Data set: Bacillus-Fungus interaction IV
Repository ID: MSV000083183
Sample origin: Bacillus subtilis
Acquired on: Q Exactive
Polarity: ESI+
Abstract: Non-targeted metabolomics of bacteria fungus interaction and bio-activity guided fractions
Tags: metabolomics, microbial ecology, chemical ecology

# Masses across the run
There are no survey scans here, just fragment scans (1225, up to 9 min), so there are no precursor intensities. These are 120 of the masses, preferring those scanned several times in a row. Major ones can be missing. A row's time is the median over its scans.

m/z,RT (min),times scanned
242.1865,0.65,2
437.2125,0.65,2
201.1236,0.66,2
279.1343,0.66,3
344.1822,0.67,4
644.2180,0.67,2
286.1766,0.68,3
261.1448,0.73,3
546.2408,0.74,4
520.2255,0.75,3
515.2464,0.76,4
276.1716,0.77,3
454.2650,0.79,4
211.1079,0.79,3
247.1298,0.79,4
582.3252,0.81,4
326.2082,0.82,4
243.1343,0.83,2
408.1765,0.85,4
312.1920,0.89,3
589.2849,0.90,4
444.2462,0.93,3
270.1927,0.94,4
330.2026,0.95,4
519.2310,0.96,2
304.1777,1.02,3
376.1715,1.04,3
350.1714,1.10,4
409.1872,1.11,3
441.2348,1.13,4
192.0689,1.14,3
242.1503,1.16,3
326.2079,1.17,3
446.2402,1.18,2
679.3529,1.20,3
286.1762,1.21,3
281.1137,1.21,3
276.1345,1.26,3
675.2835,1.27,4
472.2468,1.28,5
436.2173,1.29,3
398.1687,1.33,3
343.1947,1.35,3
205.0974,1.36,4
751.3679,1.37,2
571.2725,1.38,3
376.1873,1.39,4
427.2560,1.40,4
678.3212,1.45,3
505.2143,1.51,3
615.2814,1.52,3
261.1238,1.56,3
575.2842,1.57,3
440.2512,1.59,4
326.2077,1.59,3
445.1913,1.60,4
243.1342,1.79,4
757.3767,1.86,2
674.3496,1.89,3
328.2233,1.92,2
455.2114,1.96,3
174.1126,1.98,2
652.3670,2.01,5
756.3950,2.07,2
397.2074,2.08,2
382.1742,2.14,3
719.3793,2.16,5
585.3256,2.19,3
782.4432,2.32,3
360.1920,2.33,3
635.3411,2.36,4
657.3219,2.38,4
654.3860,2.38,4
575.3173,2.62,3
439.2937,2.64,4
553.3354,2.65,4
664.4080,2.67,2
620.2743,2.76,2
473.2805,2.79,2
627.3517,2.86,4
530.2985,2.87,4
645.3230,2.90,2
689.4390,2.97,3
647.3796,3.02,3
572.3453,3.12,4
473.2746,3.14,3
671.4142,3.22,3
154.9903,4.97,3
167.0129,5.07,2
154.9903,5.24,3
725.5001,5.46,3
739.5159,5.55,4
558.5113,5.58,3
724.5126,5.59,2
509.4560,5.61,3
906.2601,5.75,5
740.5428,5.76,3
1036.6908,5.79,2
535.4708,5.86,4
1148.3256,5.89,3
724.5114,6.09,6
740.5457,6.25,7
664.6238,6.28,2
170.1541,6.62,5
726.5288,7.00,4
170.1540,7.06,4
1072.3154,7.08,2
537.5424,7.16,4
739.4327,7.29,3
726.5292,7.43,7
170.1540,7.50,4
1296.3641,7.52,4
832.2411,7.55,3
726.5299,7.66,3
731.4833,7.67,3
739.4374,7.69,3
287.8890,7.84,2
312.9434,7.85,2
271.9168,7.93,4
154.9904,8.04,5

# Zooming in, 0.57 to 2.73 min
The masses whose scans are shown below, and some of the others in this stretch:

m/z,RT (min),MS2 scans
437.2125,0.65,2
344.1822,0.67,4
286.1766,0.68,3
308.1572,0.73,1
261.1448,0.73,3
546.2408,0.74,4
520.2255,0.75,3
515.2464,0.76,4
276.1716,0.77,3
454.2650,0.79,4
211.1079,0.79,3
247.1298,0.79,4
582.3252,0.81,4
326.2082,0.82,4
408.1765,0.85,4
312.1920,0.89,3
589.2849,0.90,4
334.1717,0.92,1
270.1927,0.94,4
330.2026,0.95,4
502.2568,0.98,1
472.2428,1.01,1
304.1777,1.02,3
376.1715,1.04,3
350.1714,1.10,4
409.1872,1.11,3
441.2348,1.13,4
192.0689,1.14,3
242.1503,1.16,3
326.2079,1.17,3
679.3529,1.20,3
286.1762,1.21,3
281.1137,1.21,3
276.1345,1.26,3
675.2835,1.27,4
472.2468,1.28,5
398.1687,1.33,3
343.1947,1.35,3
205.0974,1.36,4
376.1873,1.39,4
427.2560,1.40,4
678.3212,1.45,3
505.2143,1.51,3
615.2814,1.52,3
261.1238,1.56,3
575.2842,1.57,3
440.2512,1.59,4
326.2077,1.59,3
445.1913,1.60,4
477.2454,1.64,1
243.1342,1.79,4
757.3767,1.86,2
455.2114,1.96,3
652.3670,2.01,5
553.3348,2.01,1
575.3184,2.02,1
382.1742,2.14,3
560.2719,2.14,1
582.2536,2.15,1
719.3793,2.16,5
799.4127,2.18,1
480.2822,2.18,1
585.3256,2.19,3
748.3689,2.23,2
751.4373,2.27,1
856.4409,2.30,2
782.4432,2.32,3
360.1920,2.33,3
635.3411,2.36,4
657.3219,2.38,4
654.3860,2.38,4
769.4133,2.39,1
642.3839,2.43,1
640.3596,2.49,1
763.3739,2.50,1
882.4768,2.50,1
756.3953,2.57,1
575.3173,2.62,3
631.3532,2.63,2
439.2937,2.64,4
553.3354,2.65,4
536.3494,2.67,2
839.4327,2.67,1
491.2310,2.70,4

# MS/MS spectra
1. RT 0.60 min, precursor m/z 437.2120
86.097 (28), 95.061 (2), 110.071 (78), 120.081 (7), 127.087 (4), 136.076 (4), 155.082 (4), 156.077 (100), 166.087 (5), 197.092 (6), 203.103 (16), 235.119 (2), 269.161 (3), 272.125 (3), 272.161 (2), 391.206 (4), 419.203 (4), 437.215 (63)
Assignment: Fragments with one fitting formula: 156.077 C6H10N3O2+, 120.081 C8H10N+, 110.071 C5H8N3+, 86.097 C5H12N+.

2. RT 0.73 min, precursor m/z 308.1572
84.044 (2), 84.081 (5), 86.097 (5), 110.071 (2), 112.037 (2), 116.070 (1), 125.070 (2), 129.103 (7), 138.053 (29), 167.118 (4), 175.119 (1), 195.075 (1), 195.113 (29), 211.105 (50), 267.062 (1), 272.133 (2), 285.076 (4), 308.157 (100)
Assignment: Ion C13H23N3NaO4+, likely [M+Na]+ of C13H23N3O4; structure open. (p = 0.77).
Peak formulas, by exact mass:
- m/z 84.044 C4H6NO+
- m/z 84.081 C5H10N+
- m/z 86.097 C5H12N+
- m/z 110.071 C5H8N3+
- m/z 129.103 C6H13N2O+
- m/z 138.053 C5H9NNaO2+
- m/z 167.118 C9H15N2O+
- m/z 195.113 C10H15N2O2+
- m/z 211.105 C8H16N2NaO3+
- m/z 308.157 C13H23N3NaO4+ precursor
Chance of each structure for C13H23N3O4 [M+Na]+:
- 0.49 Ala-Val-Pro, CC(N)C(=O)NC(C(=O)N1CCCC1C(=O)O)C(C)C
- 0.51 not listed

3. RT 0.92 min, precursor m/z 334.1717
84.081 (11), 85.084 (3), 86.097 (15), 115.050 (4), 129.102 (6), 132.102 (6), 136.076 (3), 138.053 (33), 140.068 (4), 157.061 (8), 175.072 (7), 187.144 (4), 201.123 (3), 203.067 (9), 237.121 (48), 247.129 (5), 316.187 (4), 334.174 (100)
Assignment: Best ion formula, uncertain: C15H25N3NaO4+. (p = 0.72).
Peak formulas, by exact mass:
- m/z 84.081 C5H10N+
- m/z 86.097 C5H12N+
- m/z 115.050 C4H7N2O2+
- m/z 129.102 C6H13N2O+
- m/z 132.102 C6H14NO2+
- m/z 136.076 C8H10NO+
- m/z 138.053 C5H9NNaO2+
- m/z 140.068 C5H11NNaO2+
- m/z 157.061 C6H9N2O3+
- m/z 175.072 C6H11N2O4+
- m/z 187.144 C9H19N2O2+
- m/z 201.123 C9H17N2O3+
- m/z 203.067 C8H10N3NaO2+•
- m/z 237.121 C10H18N2NaO3+
- m/z 334.174 C15H25N3NaO4+ precursor

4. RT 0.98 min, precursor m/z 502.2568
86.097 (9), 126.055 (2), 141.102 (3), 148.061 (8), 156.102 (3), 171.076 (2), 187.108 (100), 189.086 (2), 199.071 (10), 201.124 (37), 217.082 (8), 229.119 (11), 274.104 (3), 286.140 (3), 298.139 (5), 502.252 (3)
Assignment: Fragments with one fitting formula: 148.061 C5H10NO4+, 86.097 C5H12N+.

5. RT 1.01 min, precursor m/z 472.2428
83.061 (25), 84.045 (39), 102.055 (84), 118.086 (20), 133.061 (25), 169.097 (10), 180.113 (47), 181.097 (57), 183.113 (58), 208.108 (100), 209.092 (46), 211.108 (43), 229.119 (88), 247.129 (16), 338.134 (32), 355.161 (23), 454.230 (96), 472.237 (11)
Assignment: Ion C20H34N5O8+, likely [M+H]+ of C20H33N5O8; structure open. (p = 0.72).
Peak formulas, by exact mass:
- m/z 83.061 C4H7N2+
- m/z 84.045 C4H6NO+
- m/z 102.055 C4H8NO2+
- m/z 118.086 C5H12NO2+
- m/z 133.061 C4H9N2O3+
- m/z 169.097 C8H13N2O2+
- m/z 180.113 C9H14N3O+
- m/z 181.097 C9H13N2O2+
- m/z 183.113 C9H15N2O2+
- m/z 208.108 C10H14N3O2+
- m/z 209.092 C10H13N2O3+
- m/z 211.108 C10H15N2O3+
- m/z 229.119 C10H17N2O4+
- m/z 247.129 C10H19N2O5+
- m/z 338.134 C15H20N3O6+
- m/z 355.161 C15H23N4O6+
- m/z 454.230 C20H32N5O7+
- m/z 472.237 C20H34N5O8+ precursor
Chance of each structure for C20H33N5O8 [M+H]+:
- 0.13 CC(C)C(NC(=O)C(CCC(=O)O)NC(=O)C1CCCN1C(=O)C(N)CCC(N)=O)C(=O)O (in silico)
- 0.03 CC(C)C(NC(=O)C(CCC(=O)O)NC(=O)C(CCC(N)=O)NC(=O)C1CCCN1)C(=O)O (in silico)
- 0.84 not listed

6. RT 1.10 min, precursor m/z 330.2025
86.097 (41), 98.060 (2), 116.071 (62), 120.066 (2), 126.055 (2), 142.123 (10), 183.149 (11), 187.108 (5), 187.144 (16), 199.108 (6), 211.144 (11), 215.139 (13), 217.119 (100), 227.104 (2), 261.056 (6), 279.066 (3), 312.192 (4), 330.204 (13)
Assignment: Tentatively Ile-Thr-Pro, CCC(C)C(N)C(=O)NC(C(=O)N1CCCC1C(=O)O)C(C)O or a related isomer (C15H27N3O5, [M+H]+). (p = 0.53). Class: Carboxylic acids and derivatives.
Peak formulas, by exact mass:
- m/z 86.097 C5H12N+
- m/z 116.071 C5H10NO2+
- m/z 142.123 C8H16NO+
- m/z 183.149 C10H19N2O+
- m/z 187.108 C8H15N2O3+
- m/z 187.144 C9H19N2O2+
- m/z 199.108 C9H15N2O3+
- m/z 211.144 C11H19N2O2+
- m/z 215.139 C10H19N2O3+
- m/z 217.119 C9H17N2O4+
- m/z 312.192 C15H26N3O4+
- m/z 330.204 C15H28N3O5+ precursor
Chance of each structure for C15H27N3O5 [M+H]+:
- 0.25 Ile-Thr-Pro, CCC(C)C(N)C(=O)NC(C(=O)N1CCCC1C(=O)O)C(C)O
- 0.13 Leu-Thr-Pro, CC(C)CC(N)C(=O)NC(C(=O)N1CCCC1C(=O)O)C(C)O
- 0.62 not listed

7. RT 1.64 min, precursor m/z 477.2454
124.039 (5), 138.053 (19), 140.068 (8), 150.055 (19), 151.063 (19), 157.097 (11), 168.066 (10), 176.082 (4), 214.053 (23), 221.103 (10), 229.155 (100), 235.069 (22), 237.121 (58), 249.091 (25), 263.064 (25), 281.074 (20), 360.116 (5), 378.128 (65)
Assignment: Fragments with one fitting formula: 168.066 C8H10NO3+, 157.097 C7H13N2O2+.

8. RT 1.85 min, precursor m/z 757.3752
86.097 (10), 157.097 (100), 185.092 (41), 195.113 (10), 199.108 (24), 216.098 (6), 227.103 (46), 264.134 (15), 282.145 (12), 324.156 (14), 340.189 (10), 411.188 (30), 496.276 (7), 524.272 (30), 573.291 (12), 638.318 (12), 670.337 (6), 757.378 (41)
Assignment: Ion C32H53N8O13+, likely [M+H]+ of C32H52N8O13; structure open. (p = 0.81).
Peak formulas, by exact mass:
- m/z 86.097 C5H12N+
- m/z 157.097 C7H13N2O2+
- m/z 185.092 C8H13N2O3+
- m/z 195.113 C10H15N2O2+
- m/z 199.108 C9H15N2O3+
- m/z 216.098 C8H14N3O4+
- m/z 227.103 C10H15N2O4+
- m/z 264.134 C13H18N3O3+
- m/z 282.145 C13H20N3O4+
- m/z 324.156 C15H22N3O5+
- m/z 340.189 C17H22N7O+
- m/z 757.378 C32H53N8O13+ precursor

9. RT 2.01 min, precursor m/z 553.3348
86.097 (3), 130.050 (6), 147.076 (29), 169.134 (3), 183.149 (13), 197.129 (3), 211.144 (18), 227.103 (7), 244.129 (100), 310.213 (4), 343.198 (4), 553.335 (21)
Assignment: Tentatively CC(C)CC(N)C(=O)N1CCCC1C(=O)NC(C(=O)N1CCCC1C(=O)NC(CCC(N)=O)C(=O)O)C(C)C or a related isomer (C26H44N6O7, [M+H]+). (p = 0.54).
Peak formulas, by exact mass:
- m/z 130.050 C5H8NO3+
- m/z 147.076 C5H11N2O3+
- m/z 183.149 C10H19N2O+
- m/z 211.144 C11H19N2O2+
- m/z 227.103 C10H15N2O4+
- m/z 244.129 C10H18N3O4+
- m/z 553.335 C26H45N6O7+ precursor

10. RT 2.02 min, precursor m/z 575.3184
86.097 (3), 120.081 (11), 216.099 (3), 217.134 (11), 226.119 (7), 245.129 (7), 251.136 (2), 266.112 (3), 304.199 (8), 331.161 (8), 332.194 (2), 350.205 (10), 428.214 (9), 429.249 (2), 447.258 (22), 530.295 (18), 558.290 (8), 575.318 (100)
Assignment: Elutes with scan 9, and together they fit one molecule, C26H44N6O7, as [M+H]+ there and [M+Na]+ here. That would make the ion C26H44N6NaO7+.
Peak formulas, by exact mass:
- m/z 86.097 C5H12N+
- m/z 120.081 C8H10N+
- m/z 216.099 C8H14N3O4+
- m/z 217.134 C13H17N2O+
- m/z 226.119 C10H16N3O3+
- m/z 245.129 C14H17N2O2+
- m/z 266.112 C10H17N3NaO4+
- m/z 331.161 C13H23N4O6+
- m/z 530.295 C25H41N5NaO6+
- m/z 558.290 C26H41N5NaO7+
- m/z 575.318 C26H44N6NaO7+ precursor
Chance of each structure for C26H44N6O7 [M+Na]+:
- 0.21 CC(C)CC(N)C(=O)N1CCCC1C(=O)NC(C(=O)N1CCCC1C(=O)NC(CCC(N)=O)C(=O)O)C(C)C
- 0.03 CCC(C)C(N)C(=O)N1CCCC1C(=O)NC(C(=O)N1CCCC1C(=O)NC(CCC(N)=O)C(=O)O)C(C)C (in silico)
- 0.76 not listed

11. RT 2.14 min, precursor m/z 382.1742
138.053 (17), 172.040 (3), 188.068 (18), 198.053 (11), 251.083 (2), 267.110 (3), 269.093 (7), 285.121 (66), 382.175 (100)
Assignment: Likely Pro-Phe-Pro, O=C(NC(Cc1ccccc1)C(=O)N1CCCC1C(=O)O)C1CCCN1 or a close isomer (C19H25N3O4, [M+Na]+). (p = 0.72). Class: Polypeptides.
Peak formulas, by exact mass:
- m/z 138.053 C5H9NNaO2+
- m/z 188.068 C9H11NNaO2+
- m/z 198.053 C10H9NNaO2+
- m/z 267.110 C14H16N2NaO2+
- m/z 285.121 C14H18N2NaO3+
- m/z 382.175 C19H25N3NaO4+ precursor

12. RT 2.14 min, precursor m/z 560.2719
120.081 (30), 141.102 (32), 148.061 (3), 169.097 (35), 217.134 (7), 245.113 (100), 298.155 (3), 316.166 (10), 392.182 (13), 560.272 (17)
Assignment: Likely CC(N)C(=O)N1CCCC1C(=O)NC(Cc1ccccc1)C(=O)N1CCCC1C(=O)NC(CCC(=O)O)C(=O)O or a close isomer (C27H37N5O8, [M+H]+). (p = 0.77). Class: Polypeptides.
Peak formulas, by exact mass:
- m/z 120.081 C8H10N+
- m/z 141.102 C7H13N2O+
- m/z 169.097 C8H13N2O2+
- m/z 217.134 C13H17N2O+
- m/z 245.113 C10H17N2O5+
- m/z 316.166 C17H22N3O3+
- m/z 392.182 C19H26N3O6+
- m/z 560.272 C27H38N5O8+ precursor

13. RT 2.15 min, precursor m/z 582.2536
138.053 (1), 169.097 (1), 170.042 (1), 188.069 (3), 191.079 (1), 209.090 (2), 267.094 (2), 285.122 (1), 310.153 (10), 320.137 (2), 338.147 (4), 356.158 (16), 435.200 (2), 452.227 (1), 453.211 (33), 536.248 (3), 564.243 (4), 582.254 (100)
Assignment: Appears at about the same time as scan 12, and the two masses fit one molecule, C27H37N5O8, as [M+H]+ there and [M+Na]+ here. Likely CC(N)C(=O)N1CCCC1C(=O)NC(Cc1ccccc1)C(=O)N1CCCC1C(=O)NC(CCC(=O)O)C(=O)O or a close isomer (C27H37N5O8, [M+Na]+). (p = 0.74).
Peak formulas, by exact mass:
- m/z 138.053 C5H9NNaO2+
- m/z 188.069 C9H11NNaO2+
- m/z 209.090 C8H14N2NaO3+
- m/z 267.094 C7H15N4O7+
- m/z 285.122 C14H18N2NaO3+
- m/z 310.153 C16H21N3NaO2+
- m/z 453.211 C22H30N4NaO5+
- m/z 536.248 C26H35N5NaO6+
- m/z 564.243 C27H35N5NaO7+
- m/z 582.254 C27H37N5NaO8+ precursor

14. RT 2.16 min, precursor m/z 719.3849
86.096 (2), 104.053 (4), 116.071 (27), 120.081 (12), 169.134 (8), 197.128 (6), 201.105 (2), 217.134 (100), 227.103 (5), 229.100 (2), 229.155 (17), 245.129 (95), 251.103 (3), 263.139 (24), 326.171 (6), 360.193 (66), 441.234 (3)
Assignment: Comes out with scan 11, and together they fit one molecule, C19H25N3O4, as [M+Na]+ there and [2M+H]+ here. From this scan alone: Best ion formula, uncertain: C32H59N6O8S2+. Another ion of the same compound would help confirm this. (p = 0.55).
Peak formulas, by exact mass:
- m/z 116.071 C5H10NO2+
- m/z 120.081 C8H10N+
- m/z 169.134 C9H17N2O+
- m/z 197.128 C10H17N2O2+
- m/z 217.134 C13H17N2O+
- m/z 227.103 C10H15N2O4+
- m/z 229.155 C11H21N2O3+
- m/z 245.129 C14H17N2O2+
- m/z 263.139 C14H19N2O3+

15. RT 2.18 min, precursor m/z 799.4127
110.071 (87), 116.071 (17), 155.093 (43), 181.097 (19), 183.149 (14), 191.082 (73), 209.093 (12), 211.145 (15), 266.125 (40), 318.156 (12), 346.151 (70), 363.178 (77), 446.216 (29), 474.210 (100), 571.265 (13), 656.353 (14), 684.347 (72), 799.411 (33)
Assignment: Fragments with one fitting formula: 155.093 C6H11N4O+, 116.071 C5H10NO2+, 110.071 C5H8N3+.

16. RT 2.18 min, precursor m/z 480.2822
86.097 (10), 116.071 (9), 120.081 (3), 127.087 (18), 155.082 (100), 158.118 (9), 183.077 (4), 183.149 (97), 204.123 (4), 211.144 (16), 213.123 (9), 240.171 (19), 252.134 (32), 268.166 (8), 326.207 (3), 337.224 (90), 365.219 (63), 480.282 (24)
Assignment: Tentatively CCC(C)C(NC(=O)C1CCCN1C(=O)CNC(=O)C1CCCN1)C(=O)N1CCCC1C(=O)O or a related isomer (C23H37N5O6, [M+H]+). (p = 0.57). Class: Polypeptides.
Peak formulas, by exact mass:
- m/z 86.097 C5H12N+
- m/z 116.071 C5H10NO2+
- m/z 127.087 C6H11N2O+
- m/z 155.082 C7H11N2O2+
- m/z 158.118 C8H16NO2+
- m/z 183.077 C8H11N2O3+
- m/z 183.149 C10H19N2O+
- m/z 211.144 C11H19N2O2+
- m/z 213.123 C10H17N2O3+
- m/z 240.171 C12H22N3O2+
- m/z 252.134 C12H18N3O3+
- m/z 268.166 C13H22N3O3+
- m/z 337.224 C17H29N4O3+
- m/z 365.219 C18H29N4O4+
- m/z 480.282 C23H38N5O6+ precursor

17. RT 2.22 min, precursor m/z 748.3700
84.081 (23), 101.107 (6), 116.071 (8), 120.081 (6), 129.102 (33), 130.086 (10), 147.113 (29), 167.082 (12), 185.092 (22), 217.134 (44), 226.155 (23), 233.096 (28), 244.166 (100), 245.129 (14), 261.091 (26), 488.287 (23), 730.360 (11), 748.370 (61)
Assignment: Likely CSCCC(NC(=O)C(N)CCC(=O)O)C(=O)N1CCCC1C(=O)NC(Cc1ccccc1)C(=O)N1CCCC1C(=O)NC(CCCCN)C(=O)O or a close isomer (C35H53N7O9S, [M+H]+). (p = 0.78). Class: Polypeptides.
Peak formulas, by exact mass:
- m/z 84.081 C5H10N+
- m/z 101.107 C5H13N2+
- m/z 116.071 C5H10NO2+
- m/z 120.081 C8H10N+
- m/z 129.102 C6H13N2O+
- m/z 130.086 C6H12NO2+
- m/z 147.113 C6H15N2O2+
- m/z 167.082 C8H11N2O2+
- m/z 185.092 C8H13N2O3+
- m/z 217.134 C13H17N2O+
- m/z 226.155 C11H20N3O2+
- m/z 244.166 C11H22N3O3+
- m/z 245.129 C14H17N2O2+
- m/z 730.360 C35H52N7O8S+
- m/z 748.370 C35H54N7O9S+ precursor

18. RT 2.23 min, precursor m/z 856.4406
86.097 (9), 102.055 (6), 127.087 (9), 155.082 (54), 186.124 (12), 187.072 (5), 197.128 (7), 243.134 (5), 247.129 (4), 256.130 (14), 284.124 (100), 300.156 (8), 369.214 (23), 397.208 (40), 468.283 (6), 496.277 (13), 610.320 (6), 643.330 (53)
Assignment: Ion C37H62N9O14+, likely [M+H]+ of C37H61N9O14; structure open. (p = 0.81). Class: Carboxylic acids and derivatives.
Peak formulas, by exact mass:
- m/z 86.097 C5H12N+
- m/z 102.055 C4H8NO2+
- m/z 127.087 C6H11N2O+
- m/z 155.082 C7H11N2O2+
- m/z 186.124 C8H16N3O2+
- m/z 187.072 C7H11N2O4+
- m/z 197.128 C10H17N2O2+
- m/z 243.134 C11H19N2O4+
- m/z 247.129 C10H19N2O5+
- m/z 256.130 C11H18N3O4+
- m/z 284.124 C12H18N3O5+

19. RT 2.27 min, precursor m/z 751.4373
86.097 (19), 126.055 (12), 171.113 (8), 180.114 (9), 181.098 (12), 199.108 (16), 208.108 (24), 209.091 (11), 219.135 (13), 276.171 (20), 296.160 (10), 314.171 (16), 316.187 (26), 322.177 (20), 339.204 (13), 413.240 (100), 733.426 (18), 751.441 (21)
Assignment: Losses from the precursor: H2O to 733.426. Fragments with one fitting formula: 171.113 C8H15N2O2+, 126.055 C6H8NO2+, 86.097 C5H12N+.

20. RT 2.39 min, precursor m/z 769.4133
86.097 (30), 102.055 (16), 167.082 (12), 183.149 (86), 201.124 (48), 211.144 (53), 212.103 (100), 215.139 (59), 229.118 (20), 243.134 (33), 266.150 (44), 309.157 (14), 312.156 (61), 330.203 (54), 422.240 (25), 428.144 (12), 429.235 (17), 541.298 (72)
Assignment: Fragments with one fitting formula: 167.082 C8H11N2O2+, 102.055 C4H8NO2+, 86.097 C5H12N+.

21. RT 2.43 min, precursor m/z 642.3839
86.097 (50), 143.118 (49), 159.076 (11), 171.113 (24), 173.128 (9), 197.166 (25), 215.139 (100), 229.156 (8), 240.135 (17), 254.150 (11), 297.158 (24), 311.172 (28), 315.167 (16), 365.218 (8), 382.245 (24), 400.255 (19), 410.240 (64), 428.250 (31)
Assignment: Best ion formula, uncertain: C29H52N7O9+. (p = 0.55).
Peak formulas, by exact mass:
- m/z 86.097 C5H12N+
- m/z 143.118 C7H15N2O+
- m/z 159.076 C6H11N2O3+
- m/z 171.113 C8H15N2O2+
- m/z 173.128 C8H17N2O2+
- m/z 197.166 C11H21N2O+
- m/z 215.139 C10H19N2O3+
- m/z 229.156 C11H21N2O3+
- m/z 240.135 C11H18N3O3+
- m/z 254.150 C12H20N3O3+
- m/z 311.172 C14H23N4O4+
- m/z 315.167 C13H23N4O5+
- m/z 428.250 C19H34N5O6+

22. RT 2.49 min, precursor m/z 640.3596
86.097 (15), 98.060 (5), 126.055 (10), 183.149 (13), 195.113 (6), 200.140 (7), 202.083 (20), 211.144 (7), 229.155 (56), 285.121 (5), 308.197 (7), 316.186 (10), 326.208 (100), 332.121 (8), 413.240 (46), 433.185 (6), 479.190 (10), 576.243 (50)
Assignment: Fragments with one fitting formula: 126.055 C6H8NO2+, 86.097 C5H12N+.

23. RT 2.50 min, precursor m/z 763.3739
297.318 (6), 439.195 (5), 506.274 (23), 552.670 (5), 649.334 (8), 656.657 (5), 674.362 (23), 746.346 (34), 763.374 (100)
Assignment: Ion C36H52N8NaO9+, likely [M+Na]+ of C36H52N8O9; structure open. (p = 0.79).
Peak formulas, by exact mass:
- m/z 674.362 C34H49N7NaO6+
- m/z 763.374 C36H52N8NaO9+ precursor

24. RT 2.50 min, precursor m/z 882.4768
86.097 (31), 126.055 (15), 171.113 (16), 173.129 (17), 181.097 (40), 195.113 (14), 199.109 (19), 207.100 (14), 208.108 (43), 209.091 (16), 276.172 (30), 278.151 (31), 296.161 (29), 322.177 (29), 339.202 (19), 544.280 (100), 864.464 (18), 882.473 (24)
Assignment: Losses from the precursor: H2O to 864.464. Fragments with one fitting formula: 173.129 C8H17N2O2+, 171.113 C8H15N2O2+, 126.055 C6H8NO2+, 86.097 C5H12N+.

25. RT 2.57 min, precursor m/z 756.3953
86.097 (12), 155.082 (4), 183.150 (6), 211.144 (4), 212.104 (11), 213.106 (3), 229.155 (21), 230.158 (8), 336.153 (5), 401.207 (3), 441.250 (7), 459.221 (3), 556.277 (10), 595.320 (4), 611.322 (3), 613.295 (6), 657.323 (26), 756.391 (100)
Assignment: Fragments with one fitting formula: 155.082 C7H11N2O2+, 86.097 C5H12N+.

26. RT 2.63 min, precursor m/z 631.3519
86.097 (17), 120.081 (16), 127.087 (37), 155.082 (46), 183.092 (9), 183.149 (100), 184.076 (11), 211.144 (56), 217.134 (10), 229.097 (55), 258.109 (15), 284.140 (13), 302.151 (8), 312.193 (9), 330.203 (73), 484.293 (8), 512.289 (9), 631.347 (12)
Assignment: Fragments with one fitting formula: 155.082 C7H11N2O2+, 127.087 C6H11N2O+, 120.081 C8H10N+, 86.097 C5H12N+.

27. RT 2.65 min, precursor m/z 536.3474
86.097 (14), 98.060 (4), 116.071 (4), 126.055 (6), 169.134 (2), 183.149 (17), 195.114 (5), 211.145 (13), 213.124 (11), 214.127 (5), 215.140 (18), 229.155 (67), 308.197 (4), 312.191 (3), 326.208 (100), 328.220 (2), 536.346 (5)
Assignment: Fragments with one fitting formula: 126.055 C6H8NO2+, 86.097 C5H12N+.

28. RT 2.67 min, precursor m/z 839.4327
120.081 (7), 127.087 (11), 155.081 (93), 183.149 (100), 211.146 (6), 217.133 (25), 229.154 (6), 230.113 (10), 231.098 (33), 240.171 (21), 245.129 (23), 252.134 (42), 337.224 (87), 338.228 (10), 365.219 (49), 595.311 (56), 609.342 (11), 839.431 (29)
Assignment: Best ion formula, uncertain: C41H59N8O11+. (p = 0.61).
Peak formulas, by exact mass:
- m/z 120.081 C8H10N+
- m/z 127.087 C6H11N2O+
- m/z 155.081 C7H11N2O2+
- m/z 183.149 C10H19N2O+
- m/z 217.133 C13H17N2O+
- m/z 229.154 C11H21N2O3+
- m/z 230.113 C9H16N3O4+
- m/z 231.098 C9H15N2O5+
- m/z 240.171 C12H22N3O2+
- m/z 245.129 C14H17N2O2+
- m/z 252.134 C12H18N3O3+
- m/z 839.431 C41H59N8O11+ precursor
Chance of each structure for C41H58N8O11 [M+H]+:
- 0.13 CCC(C)C(NC(=O)C1CCCN1C(=O)CNC(=O)C1CCCN1C(=O)C(Cc1ccccc1)NC(=O)C1CCCN1)C(=O)N1CCCC1C(=O)NC(CC(=O)O)C(=O)O (in silico)
- 0.87 not listed

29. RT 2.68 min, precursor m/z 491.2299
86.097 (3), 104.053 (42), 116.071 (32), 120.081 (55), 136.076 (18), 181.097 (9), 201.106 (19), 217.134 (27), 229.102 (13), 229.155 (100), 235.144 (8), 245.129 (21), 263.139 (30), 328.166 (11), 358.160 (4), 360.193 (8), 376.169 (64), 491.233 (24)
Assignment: Fragments with one fitting formula: 136.076 C8H10NO+, 120.081 C8H10N+, 116.071 C5H10NO2+.

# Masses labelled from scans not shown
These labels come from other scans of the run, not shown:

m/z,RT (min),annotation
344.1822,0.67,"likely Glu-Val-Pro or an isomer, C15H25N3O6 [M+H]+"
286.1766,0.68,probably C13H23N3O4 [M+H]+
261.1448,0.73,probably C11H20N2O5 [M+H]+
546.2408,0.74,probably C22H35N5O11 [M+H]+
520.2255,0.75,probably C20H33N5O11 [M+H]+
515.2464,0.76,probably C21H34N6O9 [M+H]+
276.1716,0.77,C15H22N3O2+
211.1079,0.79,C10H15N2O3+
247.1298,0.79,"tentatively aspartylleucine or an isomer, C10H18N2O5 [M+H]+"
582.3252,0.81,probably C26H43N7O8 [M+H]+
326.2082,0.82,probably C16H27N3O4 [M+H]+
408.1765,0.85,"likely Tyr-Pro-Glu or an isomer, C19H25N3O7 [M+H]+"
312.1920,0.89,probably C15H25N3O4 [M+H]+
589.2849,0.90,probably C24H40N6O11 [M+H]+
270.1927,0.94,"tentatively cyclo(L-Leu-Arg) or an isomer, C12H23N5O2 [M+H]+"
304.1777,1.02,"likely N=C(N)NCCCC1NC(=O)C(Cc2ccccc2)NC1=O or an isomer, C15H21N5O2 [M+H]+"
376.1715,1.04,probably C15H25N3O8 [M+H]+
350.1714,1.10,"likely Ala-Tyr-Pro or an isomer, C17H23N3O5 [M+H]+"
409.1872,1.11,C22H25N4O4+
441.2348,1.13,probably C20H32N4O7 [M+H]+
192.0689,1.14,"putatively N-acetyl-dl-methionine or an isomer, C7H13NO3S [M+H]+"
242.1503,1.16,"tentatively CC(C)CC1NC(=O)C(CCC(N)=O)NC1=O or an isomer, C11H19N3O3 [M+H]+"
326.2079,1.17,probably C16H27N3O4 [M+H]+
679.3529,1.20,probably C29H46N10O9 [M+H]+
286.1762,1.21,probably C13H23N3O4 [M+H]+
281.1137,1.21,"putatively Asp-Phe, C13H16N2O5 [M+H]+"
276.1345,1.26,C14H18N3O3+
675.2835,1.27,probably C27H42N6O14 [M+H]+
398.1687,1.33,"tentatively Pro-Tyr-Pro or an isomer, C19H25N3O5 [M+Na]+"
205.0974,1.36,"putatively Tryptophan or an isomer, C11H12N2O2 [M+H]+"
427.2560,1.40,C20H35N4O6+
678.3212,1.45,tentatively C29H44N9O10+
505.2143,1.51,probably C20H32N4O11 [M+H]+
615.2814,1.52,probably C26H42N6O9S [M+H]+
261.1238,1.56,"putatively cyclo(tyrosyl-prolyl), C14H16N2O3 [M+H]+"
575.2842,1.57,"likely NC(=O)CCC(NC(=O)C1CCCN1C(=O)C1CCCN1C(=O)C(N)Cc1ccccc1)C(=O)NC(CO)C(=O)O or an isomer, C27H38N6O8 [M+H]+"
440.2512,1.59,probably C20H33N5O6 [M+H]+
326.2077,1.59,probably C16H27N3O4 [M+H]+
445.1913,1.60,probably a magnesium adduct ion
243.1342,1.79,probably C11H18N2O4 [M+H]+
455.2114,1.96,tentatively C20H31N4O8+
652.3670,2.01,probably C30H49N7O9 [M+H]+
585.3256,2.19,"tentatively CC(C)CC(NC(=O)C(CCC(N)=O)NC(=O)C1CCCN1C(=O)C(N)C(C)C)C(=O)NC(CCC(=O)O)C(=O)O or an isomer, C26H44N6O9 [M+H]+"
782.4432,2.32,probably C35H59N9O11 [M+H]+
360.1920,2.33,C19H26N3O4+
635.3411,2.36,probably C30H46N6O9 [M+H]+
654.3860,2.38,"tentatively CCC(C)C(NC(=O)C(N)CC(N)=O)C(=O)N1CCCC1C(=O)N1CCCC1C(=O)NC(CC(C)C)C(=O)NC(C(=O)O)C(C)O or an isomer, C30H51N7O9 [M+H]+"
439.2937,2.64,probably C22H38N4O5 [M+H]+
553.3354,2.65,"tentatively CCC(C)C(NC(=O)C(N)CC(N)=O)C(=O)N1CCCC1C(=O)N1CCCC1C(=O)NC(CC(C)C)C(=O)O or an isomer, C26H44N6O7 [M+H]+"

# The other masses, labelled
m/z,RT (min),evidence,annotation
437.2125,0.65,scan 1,no label
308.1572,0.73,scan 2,probably C13H23N3O4 [M+Na]+
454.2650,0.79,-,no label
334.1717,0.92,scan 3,tentatively C15H25N3NaO4+
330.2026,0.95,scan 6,"tentatively Ile-Thr-Pro or an isomer, C15H27N3O5 [M+H]+"
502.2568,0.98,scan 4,no label
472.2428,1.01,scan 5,probably C20H33N5O8 [M+H]+
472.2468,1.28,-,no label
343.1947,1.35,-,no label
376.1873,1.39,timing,probably [M+H]+ of the molecule that gives 398.1687 (tentatively Pro-Tyr-Pro or an isomer)
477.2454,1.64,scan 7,no label
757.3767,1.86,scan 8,probably C32H52N8O13 [M+H]+
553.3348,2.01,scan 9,"tentatively CC(C)CC(N)C(=O)N1CCCC1C(=O)NC(C(=O)N1CCCC1C(=O)NC(CCC(N)=O)C(=O)O)C(C)C or an isomer, C26H44N6O7 [M+H]+"
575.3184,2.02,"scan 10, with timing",probably [M+Na]+ of the molecule that gives 553.3348 (C26H44N6O7)
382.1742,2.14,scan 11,"likely Pro-Phe-Pro or an isomer, C19H25N3O4 [M+Na]+"
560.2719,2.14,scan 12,"likely CC(N)C(=O)N1CCCC1C(=O)NC(Cc1ccccc1)C(=O)N1CCCC1C(=O)NC(CCC(=O)O)C(=O)O or an isomer, C27H37N5O8 [M+H]+"
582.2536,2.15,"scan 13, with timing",probably [M+Na]+ of the molecule that gives 560.2719 (C27H37N5O8)
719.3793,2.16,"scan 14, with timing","tentatively C32H59N6O8S2+, though it may just be [2M+H]+ of the molecule that gives 382.1742 (likely Pro-Phe-Pro or an isomer)"
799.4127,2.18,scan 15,no label
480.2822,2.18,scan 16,"tentatively CCC(C)C(NC(=O)C1CCCN1C(=O)CNC(=O)C1CCCN1)C(=O)N1CCCC1C(=O)O or an isomer, C23H37N5O6 [M+H]+"
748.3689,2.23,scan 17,"likely CSCCC(NC(=O)C(N)CCC(=O)O)C(=O)N1CCCC1C(=O)NC(Cc1ccccc1)C(=O)N1CCCC1C(=O)NC(CCCCN)C(=O)O or an isomer, C35H53N7O9S [M+H]+"
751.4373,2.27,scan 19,no label
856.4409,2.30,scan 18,probably C37H61N9O14 [M+H]+
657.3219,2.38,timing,probably [M+Na]+ of the molecule that gives 635.3411 (C30H46N6O9)
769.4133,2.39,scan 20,no label
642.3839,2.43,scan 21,tentatively C29H52N7O9+
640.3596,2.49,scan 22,no label
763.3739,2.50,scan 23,probably C36H52N8O9 [M+Na]+
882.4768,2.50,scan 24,no label
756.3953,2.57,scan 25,no label
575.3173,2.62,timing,probably [M+Na]+ of the molecule that gives 553.3354 (C26H44N6O7)
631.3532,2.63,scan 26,no label
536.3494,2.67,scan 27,no label
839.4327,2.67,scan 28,tentatively C41H59N8O11+
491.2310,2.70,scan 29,no label

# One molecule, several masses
- At 1.33 min, 2 masses probably come from one molecule, tentatively Pro-Tyr-Pro or an isomer (C19H25N3O5): 398.1687 [M+Na]+ and 376.1873 [M+H]+.
- At 2.01 min, 2 masses probably come from one molecule, tentatively CC(C)CC(N)C(=O)N1CCCC1C(=O)NC(C(=O)N1CCCC1C(=O)NC(CCC(N)=O)C(=O)O)C(C)C or an isomer (C26H44N6O7): 553.3348 [M+H]+ and 575.3184 [M+Na]+.
- At 2.14 min, 2 masses probably come from one molecule, likely CC(N)C(=O)N1CCCC1C(=O)NC(Cc1ccccc1)C(=O)N1CCCC1C(=O)NC(CCC(=O)O)C(=O)O or an isomer (C27H37N5O8): 560.2719 [M+H]+ and 582.2536 [M+Na]+.
- At 2.36 min, 2 masses probably come from one molecule, C30H46N6O9: 635.3411 [M+H]+ and 657.3219 [M+Na]+.
- At 2.65 min, 2 masses probably come from one molecule, tentatively CCC(C)C(NC(=O)C(N)CC(N)=O)C(=O)N1CCCC1C(=O)N1CCCC1C(=O)NC(CC(C)C)C(=O)O or an isomer (C26H44N6O7): 553.3354 [M+H]+ and 575.3173 [M+Na]+.